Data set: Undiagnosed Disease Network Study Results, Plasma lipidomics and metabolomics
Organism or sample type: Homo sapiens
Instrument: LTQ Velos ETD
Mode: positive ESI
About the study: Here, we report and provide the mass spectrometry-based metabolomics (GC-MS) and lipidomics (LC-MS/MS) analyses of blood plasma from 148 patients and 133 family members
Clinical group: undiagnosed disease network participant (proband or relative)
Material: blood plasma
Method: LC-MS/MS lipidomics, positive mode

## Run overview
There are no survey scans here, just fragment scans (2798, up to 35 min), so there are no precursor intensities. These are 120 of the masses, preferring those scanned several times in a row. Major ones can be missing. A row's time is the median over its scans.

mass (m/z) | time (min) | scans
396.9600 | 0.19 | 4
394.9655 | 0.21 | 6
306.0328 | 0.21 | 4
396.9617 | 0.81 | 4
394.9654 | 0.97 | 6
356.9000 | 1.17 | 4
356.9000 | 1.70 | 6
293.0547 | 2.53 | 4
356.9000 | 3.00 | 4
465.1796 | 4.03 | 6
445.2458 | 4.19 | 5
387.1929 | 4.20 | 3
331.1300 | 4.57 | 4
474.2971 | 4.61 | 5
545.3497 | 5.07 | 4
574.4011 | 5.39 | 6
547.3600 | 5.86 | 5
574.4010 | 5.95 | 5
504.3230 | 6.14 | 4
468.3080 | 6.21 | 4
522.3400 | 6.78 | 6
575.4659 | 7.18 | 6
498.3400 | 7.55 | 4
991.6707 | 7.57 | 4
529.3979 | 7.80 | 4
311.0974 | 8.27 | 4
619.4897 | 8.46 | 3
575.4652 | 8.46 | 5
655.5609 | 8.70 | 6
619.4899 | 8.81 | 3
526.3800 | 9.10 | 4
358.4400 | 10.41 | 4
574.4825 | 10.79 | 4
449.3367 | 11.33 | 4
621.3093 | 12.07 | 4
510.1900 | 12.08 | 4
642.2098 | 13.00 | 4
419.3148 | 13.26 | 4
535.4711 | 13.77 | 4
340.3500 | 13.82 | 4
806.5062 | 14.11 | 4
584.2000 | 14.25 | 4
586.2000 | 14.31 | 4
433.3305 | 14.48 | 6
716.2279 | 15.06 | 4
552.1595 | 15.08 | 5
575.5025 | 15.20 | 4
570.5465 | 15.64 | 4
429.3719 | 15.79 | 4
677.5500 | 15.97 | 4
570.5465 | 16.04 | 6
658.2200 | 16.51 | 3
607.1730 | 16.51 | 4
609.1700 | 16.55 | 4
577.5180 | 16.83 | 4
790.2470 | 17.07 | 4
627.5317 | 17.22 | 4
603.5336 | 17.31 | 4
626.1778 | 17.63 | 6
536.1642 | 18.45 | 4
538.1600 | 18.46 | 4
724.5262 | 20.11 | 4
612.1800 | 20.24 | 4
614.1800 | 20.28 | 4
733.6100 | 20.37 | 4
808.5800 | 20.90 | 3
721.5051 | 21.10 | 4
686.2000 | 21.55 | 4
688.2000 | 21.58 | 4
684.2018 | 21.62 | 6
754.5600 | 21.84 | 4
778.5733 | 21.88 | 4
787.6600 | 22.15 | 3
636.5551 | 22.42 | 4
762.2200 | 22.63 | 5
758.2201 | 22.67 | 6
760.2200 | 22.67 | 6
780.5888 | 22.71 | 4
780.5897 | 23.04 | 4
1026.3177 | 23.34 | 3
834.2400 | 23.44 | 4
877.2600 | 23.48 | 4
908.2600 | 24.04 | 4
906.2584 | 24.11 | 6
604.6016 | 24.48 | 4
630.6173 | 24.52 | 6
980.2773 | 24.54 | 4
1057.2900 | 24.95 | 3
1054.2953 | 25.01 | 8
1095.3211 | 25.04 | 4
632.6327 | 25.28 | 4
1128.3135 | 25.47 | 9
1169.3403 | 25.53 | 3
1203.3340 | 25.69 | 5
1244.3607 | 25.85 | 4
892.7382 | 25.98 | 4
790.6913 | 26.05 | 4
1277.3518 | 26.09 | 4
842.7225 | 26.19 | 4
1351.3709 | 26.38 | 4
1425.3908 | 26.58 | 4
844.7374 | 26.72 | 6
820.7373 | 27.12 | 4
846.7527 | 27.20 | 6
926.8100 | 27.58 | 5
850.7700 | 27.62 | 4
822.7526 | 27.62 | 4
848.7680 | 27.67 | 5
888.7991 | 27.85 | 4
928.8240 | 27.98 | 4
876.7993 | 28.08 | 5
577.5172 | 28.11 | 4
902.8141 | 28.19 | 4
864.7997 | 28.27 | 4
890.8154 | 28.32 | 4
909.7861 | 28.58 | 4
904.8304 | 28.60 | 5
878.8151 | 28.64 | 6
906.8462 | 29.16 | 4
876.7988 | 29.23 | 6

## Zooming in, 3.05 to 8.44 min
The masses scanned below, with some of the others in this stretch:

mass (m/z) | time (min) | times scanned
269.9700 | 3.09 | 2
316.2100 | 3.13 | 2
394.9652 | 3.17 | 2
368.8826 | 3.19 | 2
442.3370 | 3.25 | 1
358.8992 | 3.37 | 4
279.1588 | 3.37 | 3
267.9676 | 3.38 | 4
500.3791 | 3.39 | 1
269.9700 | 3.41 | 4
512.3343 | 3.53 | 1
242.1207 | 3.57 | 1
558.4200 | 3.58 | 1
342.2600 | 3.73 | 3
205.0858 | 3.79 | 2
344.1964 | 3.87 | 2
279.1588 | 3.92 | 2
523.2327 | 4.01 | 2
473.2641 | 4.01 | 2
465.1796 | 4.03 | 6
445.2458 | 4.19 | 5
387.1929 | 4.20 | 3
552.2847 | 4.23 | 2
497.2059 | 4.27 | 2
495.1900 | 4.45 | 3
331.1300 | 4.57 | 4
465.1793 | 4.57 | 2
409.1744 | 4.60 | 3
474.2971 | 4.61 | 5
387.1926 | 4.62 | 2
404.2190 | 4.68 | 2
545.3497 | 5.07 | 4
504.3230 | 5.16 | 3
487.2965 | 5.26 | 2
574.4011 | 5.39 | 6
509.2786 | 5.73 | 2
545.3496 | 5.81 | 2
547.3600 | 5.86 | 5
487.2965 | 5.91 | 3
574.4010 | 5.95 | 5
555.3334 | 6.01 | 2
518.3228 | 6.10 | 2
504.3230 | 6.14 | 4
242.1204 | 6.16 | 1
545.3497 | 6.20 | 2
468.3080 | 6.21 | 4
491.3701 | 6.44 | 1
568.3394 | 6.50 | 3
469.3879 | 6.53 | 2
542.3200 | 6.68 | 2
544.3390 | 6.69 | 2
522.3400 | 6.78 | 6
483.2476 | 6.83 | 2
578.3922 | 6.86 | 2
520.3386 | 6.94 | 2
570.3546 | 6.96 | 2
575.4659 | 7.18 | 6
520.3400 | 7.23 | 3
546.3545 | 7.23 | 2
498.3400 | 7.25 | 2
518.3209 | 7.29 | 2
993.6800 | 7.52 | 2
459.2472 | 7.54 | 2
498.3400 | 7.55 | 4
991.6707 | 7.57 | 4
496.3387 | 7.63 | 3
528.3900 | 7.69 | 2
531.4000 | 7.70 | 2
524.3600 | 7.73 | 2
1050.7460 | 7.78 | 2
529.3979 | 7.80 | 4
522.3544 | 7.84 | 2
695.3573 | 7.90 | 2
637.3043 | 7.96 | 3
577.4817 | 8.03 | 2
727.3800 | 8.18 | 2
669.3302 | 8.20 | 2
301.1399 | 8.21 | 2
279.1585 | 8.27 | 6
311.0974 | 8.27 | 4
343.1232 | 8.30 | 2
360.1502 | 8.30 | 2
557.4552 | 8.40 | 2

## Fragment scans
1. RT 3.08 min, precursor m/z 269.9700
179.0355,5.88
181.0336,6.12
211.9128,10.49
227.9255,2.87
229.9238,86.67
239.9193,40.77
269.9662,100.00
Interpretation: Reads as inorganic or metal-containing ion.

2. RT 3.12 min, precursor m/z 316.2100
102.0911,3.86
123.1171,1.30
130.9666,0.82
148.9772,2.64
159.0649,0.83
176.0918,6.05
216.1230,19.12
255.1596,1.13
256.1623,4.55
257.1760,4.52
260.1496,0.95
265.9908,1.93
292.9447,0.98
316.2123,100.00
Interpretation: C16H30NO5+; most likely C16H29NO5 as [M+H]+. No structure assigned.
Assigned peaks: 316.2123 = C16H30NO5+ (precursor); 260.1496 = C12H22NO5+; 255.1596 = C14H23O4+; 216.1230 = C10H18NO4+; 176.0918 = C7H14NO4+; 159.0649 = C7H11O4+; 123.1171 = C9H15+; 102.0911 = C5H12NO+
Possible structures for C16H29NO5 [M+H]+ (probability): 0.37 COC(=O)CCC(=O)OCCN1C(C)(C)CC(O)CC1(C)C; 0.17 C=C(CC(=O)OC)OOCCN1C(C)(C)CC(O)CC1(C)C; 0.46 other

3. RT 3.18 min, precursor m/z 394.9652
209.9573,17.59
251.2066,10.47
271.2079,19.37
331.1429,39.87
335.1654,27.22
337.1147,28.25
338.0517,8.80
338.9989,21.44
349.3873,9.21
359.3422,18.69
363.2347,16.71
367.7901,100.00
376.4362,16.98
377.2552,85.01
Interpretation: Reads as inorganic or metal-containing ion. This scan alone may not settle the call.

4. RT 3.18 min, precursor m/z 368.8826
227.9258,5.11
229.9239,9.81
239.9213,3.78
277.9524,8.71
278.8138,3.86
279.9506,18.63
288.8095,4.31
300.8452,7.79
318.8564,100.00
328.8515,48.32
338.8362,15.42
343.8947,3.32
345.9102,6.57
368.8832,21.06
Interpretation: Reads as inorganic or metal-containing ion.

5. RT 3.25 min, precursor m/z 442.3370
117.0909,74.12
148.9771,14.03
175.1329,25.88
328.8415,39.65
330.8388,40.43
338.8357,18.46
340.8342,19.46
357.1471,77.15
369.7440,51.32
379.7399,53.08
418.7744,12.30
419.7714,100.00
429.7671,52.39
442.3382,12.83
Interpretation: Tentative composition C21H48NO8+. Much of the strong signal is not assigned to this ion.

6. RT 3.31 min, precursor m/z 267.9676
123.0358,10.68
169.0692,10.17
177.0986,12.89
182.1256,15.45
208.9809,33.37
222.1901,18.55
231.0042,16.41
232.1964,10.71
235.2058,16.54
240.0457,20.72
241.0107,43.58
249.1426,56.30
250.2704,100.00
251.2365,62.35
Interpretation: Reads as inorganic or metal-containing ion. This scan alone may not settle the call.

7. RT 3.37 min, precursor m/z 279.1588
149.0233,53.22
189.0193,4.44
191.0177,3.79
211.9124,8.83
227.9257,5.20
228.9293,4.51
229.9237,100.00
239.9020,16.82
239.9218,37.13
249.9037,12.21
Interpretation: Tentative composition C16H23O4+. Much of the strong signal is not assigned to this ion.

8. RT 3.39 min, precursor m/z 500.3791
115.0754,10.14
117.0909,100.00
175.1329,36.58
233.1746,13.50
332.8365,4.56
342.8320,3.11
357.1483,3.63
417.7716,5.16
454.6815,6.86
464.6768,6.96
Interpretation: [M+NH4]+ of C24H50O9, probably PPG (8), CC(O)COC(C)COC(C)COC(C)COC(C)COC(C)COC(C)COC(C)CO. Class: Organooxygen compounds.
Assigned peaks: 233.1746 = C12H25O4+; 175.1329 = C9H19O3+; 117.0909 = C6H13O2+; 115.0754 = C6H11O2+
Possible structures for C24H50O9 [M+NH4]+ (probability): 0.74 PPG (8), CC(O)COC(C)COC(C)COC(C)COC(C)COC(C)COC(C)COC(C)CO; 0.05 OCCCOCCCOCCCOCCCOCCCOCCCOCCCOCCCO; 0.04 CC(O)COC(C)COC(C)COC(C)COCC(C)OCC(C)OCC(C)OCC(C)O; 0.17 other

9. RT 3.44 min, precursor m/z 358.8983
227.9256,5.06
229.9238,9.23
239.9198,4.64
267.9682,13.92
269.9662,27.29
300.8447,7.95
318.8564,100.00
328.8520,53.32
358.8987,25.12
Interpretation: Reads as inorganic or metal-containing ion.

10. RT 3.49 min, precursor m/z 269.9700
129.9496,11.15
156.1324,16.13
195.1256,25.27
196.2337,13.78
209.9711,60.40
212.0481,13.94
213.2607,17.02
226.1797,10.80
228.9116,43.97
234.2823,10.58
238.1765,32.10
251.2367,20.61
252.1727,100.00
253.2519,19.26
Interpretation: Reads as inorganic or metal-containing ion. This scan alone may not settle the call.

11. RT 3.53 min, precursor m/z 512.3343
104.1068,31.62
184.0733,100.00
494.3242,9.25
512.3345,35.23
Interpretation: A weak lead: LPC 16:0;O, C24H50NO8P, [M+H]+.
Assigned peaks: 512.3345 = C24H51NO8P+ (precursor); 494.3242 = C24H49NO7P+; 184.0733 = C5H15NO4P+; 104.1068 = C5H14NO+

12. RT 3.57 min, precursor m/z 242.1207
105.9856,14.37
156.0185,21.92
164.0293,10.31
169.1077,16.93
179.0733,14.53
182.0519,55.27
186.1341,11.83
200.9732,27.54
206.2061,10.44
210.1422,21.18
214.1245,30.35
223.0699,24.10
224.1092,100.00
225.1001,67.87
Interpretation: Tentative composition C12H20NO2S+. Much of the strong signal is not assigned to this ion.

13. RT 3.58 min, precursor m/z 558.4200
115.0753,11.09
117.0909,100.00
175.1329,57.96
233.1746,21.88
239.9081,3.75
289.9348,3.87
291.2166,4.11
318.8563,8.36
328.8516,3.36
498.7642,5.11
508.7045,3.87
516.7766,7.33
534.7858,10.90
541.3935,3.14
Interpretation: [M+NH4]+ of C27H56O10; best candidate, uncertain: PPG (9), CC(O)COC(C)COC(C)COC(C)COC(C)COC(C)COC(C)COC(C)COC(C)CO. Class: Organooxygen compounds.
Assigned peaks: 291.2166 = C15H31O5+; 233.1746 = C12H25O4+; 175.1329 = C9H19O3+; 117.0909 = C6H13O2+; 115.0753 = C6H11O2+
Possible structures for C27H56O10 [M+NH4]+ (probability): 0.57 PPG (9), CC(O)COC(C)COC(C)COC(C)COC(C)COC(C)COC(C)COC(C)COC(C)CO; 0.43 other

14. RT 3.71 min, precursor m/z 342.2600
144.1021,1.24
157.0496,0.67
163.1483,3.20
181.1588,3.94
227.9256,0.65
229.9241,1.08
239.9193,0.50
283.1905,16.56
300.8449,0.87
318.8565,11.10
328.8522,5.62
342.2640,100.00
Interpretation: Unknown.

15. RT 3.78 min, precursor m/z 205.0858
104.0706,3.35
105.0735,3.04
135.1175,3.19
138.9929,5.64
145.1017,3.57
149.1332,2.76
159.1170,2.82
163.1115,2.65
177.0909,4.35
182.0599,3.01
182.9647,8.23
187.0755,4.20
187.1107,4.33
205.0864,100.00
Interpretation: Tentative composition C12H13O3+. This scan alone may not settle the call.

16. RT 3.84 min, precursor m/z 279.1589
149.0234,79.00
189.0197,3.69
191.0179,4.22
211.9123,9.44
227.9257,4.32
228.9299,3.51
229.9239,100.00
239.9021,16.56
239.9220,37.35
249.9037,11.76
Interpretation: Tentative composition C16H23O4+. Much of the strong signal is not assigned to this ion.

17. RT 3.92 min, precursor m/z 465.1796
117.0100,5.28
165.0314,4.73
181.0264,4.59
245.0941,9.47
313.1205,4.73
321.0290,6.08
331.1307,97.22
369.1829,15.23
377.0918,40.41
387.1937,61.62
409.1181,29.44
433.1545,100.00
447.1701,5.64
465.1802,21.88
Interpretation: Mass differences fit CH4O to 433.1545, C4H8 to 409.1181. Formula candidates: C20H35O8P2+, score 0.57. If right, neutral C20H34O8P2, [M+H]+. Under C20H35O8P2+: fragments: 447.1701 C20H33O7P2+, 433.1545 C19H31O7P2+, 409.1181 C16H27O8P2+, 377.0918 C15H23O7P2+, 369.1829 C19H30O5P+, 321.0290 C11H15O7P2+, 313.1205 C15H22O5P+, 245.0941 C11H18O4P+, 181.0264 C5H10O5P+, 165.0314 C5H10O4P+.

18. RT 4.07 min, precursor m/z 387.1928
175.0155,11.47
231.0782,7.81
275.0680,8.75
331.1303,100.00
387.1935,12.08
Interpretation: Mass differences fit C4H8 to 331.1303. Formula candidates: C19H32O6P+, score 0.35.

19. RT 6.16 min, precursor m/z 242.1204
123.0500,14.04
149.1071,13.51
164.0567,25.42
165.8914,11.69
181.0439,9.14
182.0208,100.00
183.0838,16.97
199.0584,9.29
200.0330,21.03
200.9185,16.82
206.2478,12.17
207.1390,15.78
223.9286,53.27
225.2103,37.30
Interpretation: No confident match or formula.

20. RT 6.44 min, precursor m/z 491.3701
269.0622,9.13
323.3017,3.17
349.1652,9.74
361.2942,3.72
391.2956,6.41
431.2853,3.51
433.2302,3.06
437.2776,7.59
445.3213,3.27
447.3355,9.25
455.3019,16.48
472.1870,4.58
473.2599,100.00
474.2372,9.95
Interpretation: Tentative composition C28H52NaO5+. This ion alone may not settle the call. Much of the strong signal is not assigned to this ion.

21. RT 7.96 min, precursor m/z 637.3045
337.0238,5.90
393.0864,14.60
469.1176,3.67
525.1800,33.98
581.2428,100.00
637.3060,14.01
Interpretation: Tentative composition C33H51O8P2+. This ion alone may not settle the call.
Assigned peaks: 637.3060 = C33H51O8P2+ (precursor); 581.2428 = C29H43O8P2+; 525.1800 = C25H35O8P2+; 393.0864 = C15H23O8P2+; 337.0238 = C11H15O8P2+

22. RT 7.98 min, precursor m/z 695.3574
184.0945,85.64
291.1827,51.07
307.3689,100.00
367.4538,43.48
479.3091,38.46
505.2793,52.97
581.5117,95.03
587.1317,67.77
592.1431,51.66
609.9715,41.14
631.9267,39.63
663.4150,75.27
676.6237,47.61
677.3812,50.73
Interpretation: Tentative composition C35H57N2O8P2+. This ion alone may not settle the call. Much of the strong signal is not assigned to this ion.

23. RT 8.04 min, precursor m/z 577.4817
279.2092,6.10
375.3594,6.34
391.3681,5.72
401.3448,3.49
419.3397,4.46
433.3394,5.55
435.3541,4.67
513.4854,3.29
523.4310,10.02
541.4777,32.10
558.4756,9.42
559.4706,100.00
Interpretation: Tentative composition C36H65O5+.
Assigned peaks: 559.4706 = C36H63O4+

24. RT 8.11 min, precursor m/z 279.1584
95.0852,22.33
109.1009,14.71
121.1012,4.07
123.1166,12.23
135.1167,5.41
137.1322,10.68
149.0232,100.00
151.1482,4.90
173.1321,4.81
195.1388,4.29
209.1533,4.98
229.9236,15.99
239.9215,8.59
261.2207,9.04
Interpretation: C16H23O4+; most likely C16H22O4 as [M+H]+. No structure assigned. Class: Benzene and substituted derivatives.
Assigned peaks: 209.1533 = C13H21O2+; 195.1388 = C12H19O2+; 173.1321 = C13H17+; 151.1482 = C11H19+; 149.0232 = C8H5O3+; 137.1322 = C10H17+; 135.1167 = C10H15+; 123.1166 = C9H15+; 121.1012 = C9H13+; 109.1009 = C8H13+; 95.0852 = C7H11+

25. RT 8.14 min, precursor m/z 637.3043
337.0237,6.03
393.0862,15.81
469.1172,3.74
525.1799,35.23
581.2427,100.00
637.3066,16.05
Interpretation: Tentative composition C33H51O8P2+. This ion alone may not settle the call.
Assigned peaks: 637.3066 = C33H51O8P2+ (precursor); 581.2427 = C29H43O8P2+; 525.1799 = C25H35O8P2+; 393.0862 = C15H23O8P2+; 337.0237 = C11H15O8P2+

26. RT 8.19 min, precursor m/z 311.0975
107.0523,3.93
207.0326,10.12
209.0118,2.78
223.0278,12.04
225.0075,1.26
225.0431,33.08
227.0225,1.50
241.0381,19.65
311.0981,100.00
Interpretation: Reads as siloxane background ion.

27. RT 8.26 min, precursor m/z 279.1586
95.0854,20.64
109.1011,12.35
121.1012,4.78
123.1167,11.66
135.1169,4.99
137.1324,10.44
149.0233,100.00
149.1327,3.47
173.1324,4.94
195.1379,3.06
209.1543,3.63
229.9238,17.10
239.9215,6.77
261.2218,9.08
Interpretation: C16H23O4+; most likely C16H22O4 as [M+H]+. No structure assigned. Class: Benzene and substituted derivatives.
Assigned peaks: 173.1324 = C13H17+; 149.0233 = C8H5O3+; 137.1324 = C10H17+; 135.1169 = C10H15+; 123.1167 = C9H15+; 121.1012 = C9H13+; 109.1011 = C8H13+; 95.0854 = C7H11+

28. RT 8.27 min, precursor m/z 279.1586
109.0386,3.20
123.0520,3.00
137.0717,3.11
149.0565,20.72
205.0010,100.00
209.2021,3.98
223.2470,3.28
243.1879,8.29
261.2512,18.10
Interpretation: Composition C16H23O4+; not identified further. This scan alone may not settle the call. Much of the strong signal is not assigned to this ion.

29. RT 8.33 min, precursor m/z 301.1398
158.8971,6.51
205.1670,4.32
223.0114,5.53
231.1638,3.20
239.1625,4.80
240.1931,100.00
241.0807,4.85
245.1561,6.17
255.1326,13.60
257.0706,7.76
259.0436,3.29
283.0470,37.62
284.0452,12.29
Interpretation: Tentative composition C16H22NaO4+. This ion alone may not settle the call. Much of the strong signal is not assigned to this ion.

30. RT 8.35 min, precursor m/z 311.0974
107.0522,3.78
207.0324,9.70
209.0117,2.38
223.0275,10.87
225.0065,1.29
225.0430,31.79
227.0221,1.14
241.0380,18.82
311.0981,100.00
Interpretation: Reads as siloxane background ion.

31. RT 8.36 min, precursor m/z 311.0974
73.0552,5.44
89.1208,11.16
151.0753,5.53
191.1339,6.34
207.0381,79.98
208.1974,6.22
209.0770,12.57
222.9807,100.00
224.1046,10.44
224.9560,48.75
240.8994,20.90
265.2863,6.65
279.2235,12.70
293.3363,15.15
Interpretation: Reads as siloxane background ion. This scan alone may not settle the call.

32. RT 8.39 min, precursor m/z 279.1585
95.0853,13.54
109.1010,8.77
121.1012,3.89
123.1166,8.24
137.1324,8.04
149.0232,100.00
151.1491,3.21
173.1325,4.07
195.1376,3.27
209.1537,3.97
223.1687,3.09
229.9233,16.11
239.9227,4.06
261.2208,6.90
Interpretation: C16H23O4+; most likely C16H22O4 as [M+H]+. No structure assigned. Class: Benzene and substituted derivatives.
Assigned peaks: 173.1325 = C13H17+; 149.0232 = C8H5O3+; 137.1324 = C10H17+; 123.1166 = C9H15+; 109.1010 = C8H13+; 95.0853 = C7H11+

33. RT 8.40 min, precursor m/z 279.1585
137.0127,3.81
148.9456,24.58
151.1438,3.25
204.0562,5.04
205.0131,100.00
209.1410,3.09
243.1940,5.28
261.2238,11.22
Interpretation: Composition C16H23O4+; not identified further. This scan alone may not settle the call. Much of the strong signal is not assigned to this ion.

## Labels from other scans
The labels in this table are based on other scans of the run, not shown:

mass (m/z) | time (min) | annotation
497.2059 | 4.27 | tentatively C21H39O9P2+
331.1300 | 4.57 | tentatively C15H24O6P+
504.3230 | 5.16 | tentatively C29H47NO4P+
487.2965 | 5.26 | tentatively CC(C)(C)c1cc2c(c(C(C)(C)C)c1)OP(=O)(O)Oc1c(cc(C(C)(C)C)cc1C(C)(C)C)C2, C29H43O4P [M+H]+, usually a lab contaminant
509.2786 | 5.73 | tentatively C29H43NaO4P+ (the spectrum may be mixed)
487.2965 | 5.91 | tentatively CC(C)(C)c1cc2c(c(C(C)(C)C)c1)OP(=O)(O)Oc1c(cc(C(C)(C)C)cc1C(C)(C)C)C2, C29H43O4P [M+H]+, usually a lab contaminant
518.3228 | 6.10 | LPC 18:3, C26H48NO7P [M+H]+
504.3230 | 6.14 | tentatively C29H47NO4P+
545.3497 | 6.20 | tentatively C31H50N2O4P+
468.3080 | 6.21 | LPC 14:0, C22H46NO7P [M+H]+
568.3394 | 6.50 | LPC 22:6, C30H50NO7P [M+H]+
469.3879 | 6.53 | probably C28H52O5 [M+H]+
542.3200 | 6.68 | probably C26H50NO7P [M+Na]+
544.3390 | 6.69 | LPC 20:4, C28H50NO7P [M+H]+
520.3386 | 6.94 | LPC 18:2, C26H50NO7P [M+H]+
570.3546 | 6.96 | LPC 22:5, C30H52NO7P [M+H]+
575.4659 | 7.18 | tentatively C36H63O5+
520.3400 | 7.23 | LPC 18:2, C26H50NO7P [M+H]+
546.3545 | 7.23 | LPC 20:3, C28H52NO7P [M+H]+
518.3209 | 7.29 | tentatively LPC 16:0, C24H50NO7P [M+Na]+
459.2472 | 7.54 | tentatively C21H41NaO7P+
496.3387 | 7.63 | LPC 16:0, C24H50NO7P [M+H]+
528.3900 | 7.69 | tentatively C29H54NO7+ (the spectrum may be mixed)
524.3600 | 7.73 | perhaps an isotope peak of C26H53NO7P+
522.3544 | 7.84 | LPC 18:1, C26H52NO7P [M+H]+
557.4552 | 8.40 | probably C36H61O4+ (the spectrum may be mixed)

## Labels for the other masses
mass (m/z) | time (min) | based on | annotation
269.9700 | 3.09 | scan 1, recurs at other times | probably an inorganic or metal-containing ion (perhaps background, or a peak's tail)
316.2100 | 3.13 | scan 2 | probably C16H29NO5 [M+H]+
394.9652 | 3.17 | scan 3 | probably an inorganic or metal-containing ion
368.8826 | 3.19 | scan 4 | probably an inorganic or metal-containing ion
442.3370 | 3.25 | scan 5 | tentatively C21H48NO8+ (the spectrum may be mixed)
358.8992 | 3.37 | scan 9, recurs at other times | probably an inorganic or metal-containing ion (perhaps background, or a peak's tail)
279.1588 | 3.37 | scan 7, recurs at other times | tentatively C16H23O4+ (the spectrum may be mixed) (perhaps background, or a peak's tail)
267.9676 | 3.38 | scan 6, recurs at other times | probably an inorganic or metal-containing ion (perhaps background, or a peak's tail)
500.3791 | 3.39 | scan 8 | likely PPG (8), C24H50O9 [M+NH4]+, usually a lab contaminant
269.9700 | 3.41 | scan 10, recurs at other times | probably an inorganic or metal-containing ion (perhaps background, or a peak's tail)
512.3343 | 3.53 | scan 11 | tentatively LPC 16:0;O, C24H50NO8P [M+H]+
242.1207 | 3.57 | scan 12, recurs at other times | tentatively C12H20NO2S+ (the spectrum may be mixed) (perhaps background, or a peak's tail)
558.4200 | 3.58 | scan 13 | tentatively PPG (9), C27H56O10 [M+NH4]+, usually a lab contaminant
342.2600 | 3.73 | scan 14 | not assigned
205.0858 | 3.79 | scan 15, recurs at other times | tentatively C12H13O3+ (perhaps background, or a peak's tail)
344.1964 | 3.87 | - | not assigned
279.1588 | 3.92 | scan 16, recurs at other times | tentatively C16H23O4+ (the spectrum may be mixed) (perhaps background, or a peak's tail)
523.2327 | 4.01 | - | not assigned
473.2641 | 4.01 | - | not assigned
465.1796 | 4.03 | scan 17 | not assigned
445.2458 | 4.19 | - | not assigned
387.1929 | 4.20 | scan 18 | not assigned
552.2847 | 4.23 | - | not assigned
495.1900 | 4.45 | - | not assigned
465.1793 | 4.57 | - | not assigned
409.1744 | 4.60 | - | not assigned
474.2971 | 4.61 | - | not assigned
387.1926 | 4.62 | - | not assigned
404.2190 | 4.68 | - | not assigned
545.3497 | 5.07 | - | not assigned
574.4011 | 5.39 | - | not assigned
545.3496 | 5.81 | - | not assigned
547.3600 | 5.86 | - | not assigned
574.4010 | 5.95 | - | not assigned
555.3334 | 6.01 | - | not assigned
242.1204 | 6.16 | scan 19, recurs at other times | not assigned (perhaps background, or a peak's tail)
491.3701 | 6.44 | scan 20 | tentatively C28H52NaO5+ (the spectrum may be mixed)
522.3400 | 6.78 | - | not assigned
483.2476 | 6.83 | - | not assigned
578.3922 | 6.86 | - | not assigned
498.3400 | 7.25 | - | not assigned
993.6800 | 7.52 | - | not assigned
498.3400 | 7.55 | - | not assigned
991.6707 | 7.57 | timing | probably [2M+H]+ of the molecule that gives 496.3387 (LPC 16:0)
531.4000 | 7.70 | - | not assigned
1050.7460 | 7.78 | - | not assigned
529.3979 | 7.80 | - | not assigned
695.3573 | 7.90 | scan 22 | tentatively C35H57N2O8P2+ (the spectrum may be mixed)
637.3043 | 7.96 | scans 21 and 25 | tentatively C33H51O8P2+
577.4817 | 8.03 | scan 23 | tentatively C36H65O5+
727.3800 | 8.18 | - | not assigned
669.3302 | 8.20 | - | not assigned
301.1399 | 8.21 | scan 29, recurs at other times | tentatively C16H22NaO4+ (the spectrum may be mixed) (perhaps background, or a peak's tail)
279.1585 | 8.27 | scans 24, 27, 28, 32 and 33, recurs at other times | probably C16H22O4 [M+H]+ (perhaps background, or a peak's tail)
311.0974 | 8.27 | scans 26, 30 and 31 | probably a siloxane background ion
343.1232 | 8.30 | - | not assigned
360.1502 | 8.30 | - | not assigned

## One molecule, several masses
- At 7.63 min, 2 masses probably come from one molecule, LPC 16:0 (C24H50NO7P): 496.3387 [M+H]+ and 991.6707 [2M+H]+.